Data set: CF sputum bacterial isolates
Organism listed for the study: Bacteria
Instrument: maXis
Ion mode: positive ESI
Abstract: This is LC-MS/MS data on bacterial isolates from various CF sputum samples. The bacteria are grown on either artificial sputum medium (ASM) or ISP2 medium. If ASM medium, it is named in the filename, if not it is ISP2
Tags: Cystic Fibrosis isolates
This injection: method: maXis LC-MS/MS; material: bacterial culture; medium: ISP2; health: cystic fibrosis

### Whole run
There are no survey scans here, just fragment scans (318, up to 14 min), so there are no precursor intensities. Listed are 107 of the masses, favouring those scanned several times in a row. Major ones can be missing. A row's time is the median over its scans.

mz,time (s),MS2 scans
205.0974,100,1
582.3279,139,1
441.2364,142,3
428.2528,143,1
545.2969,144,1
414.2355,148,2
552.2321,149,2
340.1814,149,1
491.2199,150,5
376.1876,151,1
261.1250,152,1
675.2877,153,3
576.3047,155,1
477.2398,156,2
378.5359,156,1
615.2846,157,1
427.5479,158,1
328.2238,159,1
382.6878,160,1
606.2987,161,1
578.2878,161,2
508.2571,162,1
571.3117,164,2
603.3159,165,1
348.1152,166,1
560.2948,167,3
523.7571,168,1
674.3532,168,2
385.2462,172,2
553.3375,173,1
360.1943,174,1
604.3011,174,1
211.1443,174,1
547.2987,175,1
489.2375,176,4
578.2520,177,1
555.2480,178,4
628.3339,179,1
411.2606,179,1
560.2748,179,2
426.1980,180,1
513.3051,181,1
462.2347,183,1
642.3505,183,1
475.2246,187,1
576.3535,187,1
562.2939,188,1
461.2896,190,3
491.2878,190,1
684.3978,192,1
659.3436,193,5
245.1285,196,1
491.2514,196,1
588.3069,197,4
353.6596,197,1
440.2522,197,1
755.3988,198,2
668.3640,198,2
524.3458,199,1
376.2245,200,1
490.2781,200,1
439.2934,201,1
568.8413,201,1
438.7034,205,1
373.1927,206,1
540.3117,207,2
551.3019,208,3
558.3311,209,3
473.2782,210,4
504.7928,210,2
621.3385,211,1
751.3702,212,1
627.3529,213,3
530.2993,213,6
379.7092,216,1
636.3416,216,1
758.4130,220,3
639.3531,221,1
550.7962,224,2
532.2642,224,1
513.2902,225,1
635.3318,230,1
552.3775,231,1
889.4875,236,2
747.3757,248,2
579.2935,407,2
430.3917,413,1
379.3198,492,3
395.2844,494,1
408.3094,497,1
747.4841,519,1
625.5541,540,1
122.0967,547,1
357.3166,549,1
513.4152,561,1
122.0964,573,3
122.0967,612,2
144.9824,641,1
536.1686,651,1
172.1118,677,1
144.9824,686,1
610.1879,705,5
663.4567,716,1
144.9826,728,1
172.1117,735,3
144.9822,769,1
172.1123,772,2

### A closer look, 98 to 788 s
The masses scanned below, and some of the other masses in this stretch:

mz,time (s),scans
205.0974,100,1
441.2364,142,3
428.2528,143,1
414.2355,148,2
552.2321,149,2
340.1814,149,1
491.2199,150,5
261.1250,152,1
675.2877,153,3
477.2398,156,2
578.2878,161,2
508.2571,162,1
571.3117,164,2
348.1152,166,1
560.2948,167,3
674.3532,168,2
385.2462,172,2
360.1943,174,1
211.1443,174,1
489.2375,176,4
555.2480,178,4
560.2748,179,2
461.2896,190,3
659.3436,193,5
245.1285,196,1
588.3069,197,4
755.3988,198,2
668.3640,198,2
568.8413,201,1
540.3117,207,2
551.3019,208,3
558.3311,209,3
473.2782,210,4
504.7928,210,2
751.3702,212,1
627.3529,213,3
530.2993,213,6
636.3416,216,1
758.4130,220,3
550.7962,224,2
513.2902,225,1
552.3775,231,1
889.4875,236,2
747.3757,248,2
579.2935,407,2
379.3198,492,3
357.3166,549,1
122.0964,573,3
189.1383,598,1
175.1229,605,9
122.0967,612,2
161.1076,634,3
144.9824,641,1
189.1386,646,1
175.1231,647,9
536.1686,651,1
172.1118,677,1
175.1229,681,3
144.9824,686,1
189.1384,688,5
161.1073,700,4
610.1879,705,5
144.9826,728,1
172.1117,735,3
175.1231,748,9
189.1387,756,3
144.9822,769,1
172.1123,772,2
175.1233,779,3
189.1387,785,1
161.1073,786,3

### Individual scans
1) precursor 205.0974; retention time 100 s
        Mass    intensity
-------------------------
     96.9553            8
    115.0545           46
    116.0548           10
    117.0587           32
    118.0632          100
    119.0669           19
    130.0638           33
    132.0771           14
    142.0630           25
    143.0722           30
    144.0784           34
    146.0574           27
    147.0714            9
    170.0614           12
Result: C11H13N2O2+; most likely C11H12N2O2 as [M+H]+. No structure assigned. Much of the strong signal is not assigned to this ion.

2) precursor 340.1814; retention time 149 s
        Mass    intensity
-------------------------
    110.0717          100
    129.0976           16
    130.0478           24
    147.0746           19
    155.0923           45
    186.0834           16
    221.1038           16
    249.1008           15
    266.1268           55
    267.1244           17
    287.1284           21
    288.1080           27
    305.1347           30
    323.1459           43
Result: Likely metal adduct ion.

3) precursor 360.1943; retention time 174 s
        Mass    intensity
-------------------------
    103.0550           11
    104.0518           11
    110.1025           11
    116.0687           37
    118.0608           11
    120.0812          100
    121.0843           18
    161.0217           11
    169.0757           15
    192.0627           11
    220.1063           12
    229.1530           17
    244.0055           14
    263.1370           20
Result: Tentative composition C16H30N3O4S+. The call may need more than this one scan.

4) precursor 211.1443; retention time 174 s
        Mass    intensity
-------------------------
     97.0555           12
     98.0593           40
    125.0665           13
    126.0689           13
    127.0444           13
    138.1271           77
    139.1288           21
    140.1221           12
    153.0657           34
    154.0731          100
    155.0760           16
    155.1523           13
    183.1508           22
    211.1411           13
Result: Tentatively Cyclo(proline-leucine), CC(C)CC1NC(=O)C2CCCN2C1=O or a related isomer (C11H18N2O2, [M+H]+).

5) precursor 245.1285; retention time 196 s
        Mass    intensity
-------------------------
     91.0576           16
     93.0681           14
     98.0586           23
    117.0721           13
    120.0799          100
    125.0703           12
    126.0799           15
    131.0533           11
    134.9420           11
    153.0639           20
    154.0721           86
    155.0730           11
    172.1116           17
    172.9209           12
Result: Tentatively cyclo(L-Phe-D-Pro), O=C1NC(Cc2ccccc2)C(=O)N2CCCC12 or a related isomer (C14H16N2O2, [M+H]+). Much of the strong signal is not assigned to this ion.

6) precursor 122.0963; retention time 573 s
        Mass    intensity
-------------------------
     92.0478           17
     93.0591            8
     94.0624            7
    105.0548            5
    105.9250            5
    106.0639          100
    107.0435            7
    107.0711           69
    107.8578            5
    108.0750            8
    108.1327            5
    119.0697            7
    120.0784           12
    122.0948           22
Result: Ion formula C8H12N+; adduct and structure open.

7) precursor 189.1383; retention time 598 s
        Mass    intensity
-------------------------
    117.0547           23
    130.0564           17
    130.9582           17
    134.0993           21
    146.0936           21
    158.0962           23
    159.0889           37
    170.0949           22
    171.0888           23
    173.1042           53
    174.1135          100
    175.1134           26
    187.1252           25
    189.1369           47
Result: Tentative composition C12H17N2+. The call may need more than this one scan. Much of the strong signal is not assigned to this ion.

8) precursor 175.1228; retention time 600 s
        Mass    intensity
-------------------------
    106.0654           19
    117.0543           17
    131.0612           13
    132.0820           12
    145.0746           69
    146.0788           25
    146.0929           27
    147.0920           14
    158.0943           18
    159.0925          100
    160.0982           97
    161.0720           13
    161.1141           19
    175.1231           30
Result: Tentative composition C11H15N2+.

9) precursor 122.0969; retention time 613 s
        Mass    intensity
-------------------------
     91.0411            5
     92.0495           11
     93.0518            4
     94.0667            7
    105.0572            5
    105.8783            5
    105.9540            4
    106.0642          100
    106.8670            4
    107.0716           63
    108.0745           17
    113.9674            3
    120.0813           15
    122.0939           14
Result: Tentatively N,N-Dimethylaniline, CN(C)c1ccccc1 or a related isomer (C8H11N, [M+H]+). Class: Pyridines and derivatives.
Fragment ions:
  92.0495 C6H6N+ loss of C2H6
  106.0642 C7H8N+ loss of CH4
Candidates for C8H11N [M+H]+, with the chance of each:
  N,N-Dimethylaniline, CN(C)c1ccccc1: 29%
  2,4,6-Trimethylpyridine, Cc1cc(C)nc(C)c1: 5%
  something else: 66%

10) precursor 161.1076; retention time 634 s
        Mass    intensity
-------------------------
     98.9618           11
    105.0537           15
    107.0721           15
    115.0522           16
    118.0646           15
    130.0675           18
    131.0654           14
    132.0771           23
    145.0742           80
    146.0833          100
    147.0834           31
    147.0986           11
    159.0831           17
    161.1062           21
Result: Tentative composition C10H13N2+. Much of the strong signal is not assigned to this ion.

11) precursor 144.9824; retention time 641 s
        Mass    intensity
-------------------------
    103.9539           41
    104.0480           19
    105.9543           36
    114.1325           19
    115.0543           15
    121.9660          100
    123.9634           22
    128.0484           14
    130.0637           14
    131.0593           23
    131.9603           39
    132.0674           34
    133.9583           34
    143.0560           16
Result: Tentative composition C5H2N2NaS+. The call may need more than this one scan. Much of the strong signal is not assigned to this ion.

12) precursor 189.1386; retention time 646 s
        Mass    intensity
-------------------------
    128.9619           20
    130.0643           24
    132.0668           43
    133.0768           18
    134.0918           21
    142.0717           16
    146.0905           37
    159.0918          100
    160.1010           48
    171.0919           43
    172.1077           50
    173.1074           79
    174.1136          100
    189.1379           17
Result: Tentative composition C12H17N2+. Much of the strong signal is not assigned to this ion.

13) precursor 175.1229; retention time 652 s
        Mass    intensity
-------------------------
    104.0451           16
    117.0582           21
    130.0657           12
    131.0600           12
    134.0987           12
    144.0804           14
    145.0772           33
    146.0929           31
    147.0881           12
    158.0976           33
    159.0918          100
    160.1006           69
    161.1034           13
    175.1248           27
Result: C11H15N2+; most likely C11H14N2 as [M+H]+. No structure assigned.

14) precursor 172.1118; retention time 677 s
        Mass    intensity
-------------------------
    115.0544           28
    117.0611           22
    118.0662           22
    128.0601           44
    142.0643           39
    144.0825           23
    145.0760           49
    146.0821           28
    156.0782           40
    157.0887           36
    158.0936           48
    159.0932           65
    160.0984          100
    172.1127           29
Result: Tentative composition C12H14N+. Much of the strong signal is not assigned to this ion.

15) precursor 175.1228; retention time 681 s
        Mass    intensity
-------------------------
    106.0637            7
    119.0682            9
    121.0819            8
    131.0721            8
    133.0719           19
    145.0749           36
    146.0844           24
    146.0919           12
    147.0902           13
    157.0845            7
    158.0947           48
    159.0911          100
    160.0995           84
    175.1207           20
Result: C11H15N2+; most likely C11H14N2 as [M+H]+. No structure assigned.
Fragment ions:
  146.0844 C9H10N2+•
  159.0911 C10H11N2+ loss of CH4
  160.0995 C10H12N2+•

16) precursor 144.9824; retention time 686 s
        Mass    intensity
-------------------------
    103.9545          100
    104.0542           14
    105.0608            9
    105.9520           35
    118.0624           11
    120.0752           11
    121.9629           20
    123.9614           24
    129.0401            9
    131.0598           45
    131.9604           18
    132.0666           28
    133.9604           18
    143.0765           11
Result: Tentative composition C5H2N2NaS+. The call may need more than this one scan. Much of the strong signal is not assigned to this ion.

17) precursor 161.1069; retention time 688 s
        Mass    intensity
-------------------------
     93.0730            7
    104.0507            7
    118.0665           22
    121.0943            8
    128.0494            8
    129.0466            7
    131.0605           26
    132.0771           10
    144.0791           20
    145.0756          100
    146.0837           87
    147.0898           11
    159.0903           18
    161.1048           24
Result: C10H13N2+; most likely C10H12N2 as [M+H]+. No structure assigned.
Fragment ions:
  131.0605 C8H7N2+ loss of C2H6
  145.0756 C9H9N2+ loss of CH4
  146.0837 C9H10N2+•

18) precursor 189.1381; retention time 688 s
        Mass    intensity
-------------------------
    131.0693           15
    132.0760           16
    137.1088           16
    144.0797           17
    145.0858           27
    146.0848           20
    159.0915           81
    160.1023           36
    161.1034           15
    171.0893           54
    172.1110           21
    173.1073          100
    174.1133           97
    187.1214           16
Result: Tentative composition C12H17N2+. Much of the strong signal is not assigned to this ion.

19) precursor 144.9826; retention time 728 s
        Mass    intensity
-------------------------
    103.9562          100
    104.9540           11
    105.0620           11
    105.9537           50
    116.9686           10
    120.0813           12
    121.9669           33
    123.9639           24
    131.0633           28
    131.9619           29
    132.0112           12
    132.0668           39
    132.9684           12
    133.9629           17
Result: Tentative composition C5H2N2NaS+. The call may need more than this one scan. Much of the strong signal is not assigned to this ion.

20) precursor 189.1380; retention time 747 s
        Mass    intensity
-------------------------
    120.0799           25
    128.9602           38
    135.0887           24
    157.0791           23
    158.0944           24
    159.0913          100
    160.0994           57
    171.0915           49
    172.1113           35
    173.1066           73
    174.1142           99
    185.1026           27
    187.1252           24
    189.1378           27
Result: Tentative composition C12H17N2+. Much of the strong signal is not assigned to this ion.

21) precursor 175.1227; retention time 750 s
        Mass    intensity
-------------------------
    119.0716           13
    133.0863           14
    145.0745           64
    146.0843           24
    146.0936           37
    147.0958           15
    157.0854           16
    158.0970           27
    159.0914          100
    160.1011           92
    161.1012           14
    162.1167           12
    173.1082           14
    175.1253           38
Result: C11H15N2+; most likely C11H14N2 as [M+H]+. No structure assigned.

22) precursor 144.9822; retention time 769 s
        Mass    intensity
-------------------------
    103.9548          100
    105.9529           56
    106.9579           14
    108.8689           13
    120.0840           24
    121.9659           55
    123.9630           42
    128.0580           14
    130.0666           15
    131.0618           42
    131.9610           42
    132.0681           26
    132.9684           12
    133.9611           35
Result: Likely inorganic or metal-containing ion.

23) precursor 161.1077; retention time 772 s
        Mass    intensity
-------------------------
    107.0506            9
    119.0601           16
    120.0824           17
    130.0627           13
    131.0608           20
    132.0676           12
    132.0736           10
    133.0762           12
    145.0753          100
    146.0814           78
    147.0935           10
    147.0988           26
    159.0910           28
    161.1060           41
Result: Tentative composition C10H13N2+.

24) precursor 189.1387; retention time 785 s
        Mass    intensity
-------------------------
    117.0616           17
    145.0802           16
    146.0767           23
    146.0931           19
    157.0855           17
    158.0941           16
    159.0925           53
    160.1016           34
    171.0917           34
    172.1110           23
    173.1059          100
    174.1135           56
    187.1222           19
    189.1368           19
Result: Tentative composition C12H17N2+.

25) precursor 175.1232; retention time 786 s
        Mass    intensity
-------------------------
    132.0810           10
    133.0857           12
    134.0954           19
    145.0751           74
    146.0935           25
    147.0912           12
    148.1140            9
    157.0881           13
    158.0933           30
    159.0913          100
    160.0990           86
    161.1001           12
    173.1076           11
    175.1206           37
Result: C11H15N2+; most likely C11H14N2 as [M+H]+. No structure assigned.
Fragment ions:
  132.0810 C9H10N+ loss of C2H5N
  145.0751 C9H9N2+ loss of C2H6
  147.0912 C9H11N2+ loss of C2H4
  157.0881 C11H11N+•
  159.0913 C10H11N2+ loss of CH4
  160.0990 C10H12N2+•

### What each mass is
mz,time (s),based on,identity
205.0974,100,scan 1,probably C11H12N2O2 [M+H]+ (the spectrum may be mixed)
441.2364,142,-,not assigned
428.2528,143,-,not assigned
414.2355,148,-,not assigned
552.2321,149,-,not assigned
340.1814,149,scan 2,probably a metal adduct ion
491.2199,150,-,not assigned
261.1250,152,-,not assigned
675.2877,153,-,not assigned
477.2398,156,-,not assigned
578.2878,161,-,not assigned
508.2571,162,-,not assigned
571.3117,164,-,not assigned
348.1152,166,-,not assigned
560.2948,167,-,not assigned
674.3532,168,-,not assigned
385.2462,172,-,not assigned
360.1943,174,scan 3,tentatively C16H30N3O4S+
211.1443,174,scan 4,"tentatively Cyclo(proline-leucine) or an isomer, C11H18N2O2 [M+H]+"
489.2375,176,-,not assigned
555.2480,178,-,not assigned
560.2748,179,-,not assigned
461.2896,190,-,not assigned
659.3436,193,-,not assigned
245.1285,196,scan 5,"tentatively cyclo(L-Phe-D-Pro) or an isomer, C14H16N2O2 [M+H]+ (the spectrum may be mixed)"
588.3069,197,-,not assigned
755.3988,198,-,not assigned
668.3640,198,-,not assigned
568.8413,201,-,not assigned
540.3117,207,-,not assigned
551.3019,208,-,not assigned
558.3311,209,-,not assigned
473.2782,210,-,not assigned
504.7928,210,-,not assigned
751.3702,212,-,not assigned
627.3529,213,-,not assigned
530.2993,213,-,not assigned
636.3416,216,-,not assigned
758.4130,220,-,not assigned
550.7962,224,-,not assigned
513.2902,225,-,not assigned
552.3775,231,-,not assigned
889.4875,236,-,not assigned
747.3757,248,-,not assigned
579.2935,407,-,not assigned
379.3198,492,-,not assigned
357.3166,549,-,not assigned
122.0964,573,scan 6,probably C8H12N+
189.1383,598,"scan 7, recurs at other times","tentatively C12H17N2+ (the spectrum may be mixed) (perhaps background, or a peak's tail)"
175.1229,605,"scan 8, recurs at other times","tentatively C11H15N2+ (perhaps background, or a peak's tail)"
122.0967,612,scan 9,"tentatively N,N-Dimethylaniline or an isomer, C8H11N [M+H]+, usually a lab contaminant"
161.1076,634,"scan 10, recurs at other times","tentatively C10H13N2+ (the spectrum may be mixed) (perhaps background, or a peak's tail)"
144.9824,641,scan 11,tentatively C5H2N2NaS+ (the spectrum may be mixed)
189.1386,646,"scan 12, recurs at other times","tentatively C12H17N2+ (the spectrum may be mixed) (perhaps background, or a peak's tail)"
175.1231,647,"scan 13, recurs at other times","probably C11H14N2 [M+H]+ (perhaps background, or a peak's tail)"
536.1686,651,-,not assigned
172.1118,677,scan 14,tentatively C12H14N+ (the spectrum may be mixed)
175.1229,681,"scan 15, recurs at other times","probably C11H14N2 [M+H]+ (perhaps background, or a peak's tail)"
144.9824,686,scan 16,tentatively C5H2N2NaS+ (the spectrum may be mixed)
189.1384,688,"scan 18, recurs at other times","tentatively C12H17N2+ (the spectrum may be mixed) (perhaps background, or a peak's tail)"
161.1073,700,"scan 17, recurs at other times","probably C10H12N2 [M+H]+ (perhaps background, or a peak's tail)"
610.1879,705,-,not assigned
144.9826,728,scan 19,tentatively C5H2N2NaS+ (the spectrum may be mixed)
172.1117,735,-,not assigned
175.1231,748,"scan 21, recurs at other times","probably C11H14N2 [M+H]+ (perhaps background, or a peak's tail)"
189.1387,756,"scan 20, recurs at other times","tentatively C12H17N2+ (the spectrum may be mixed) (perhaps background, or a peak's tail)"
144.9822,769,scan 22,probably an inorganic or metal-containing ion
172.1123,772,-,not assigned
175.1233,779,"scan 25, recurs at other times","probably C11H14N2 [M+H]+ (perhaps background, or a peak's tail)"
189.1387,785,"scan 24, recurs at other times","tentatively C12H17N2+ (perhaps background, or a peak's tail)"
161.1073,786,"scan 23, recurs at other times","tentatively C10H13N2+ (perhaps background, or a peak's tail)"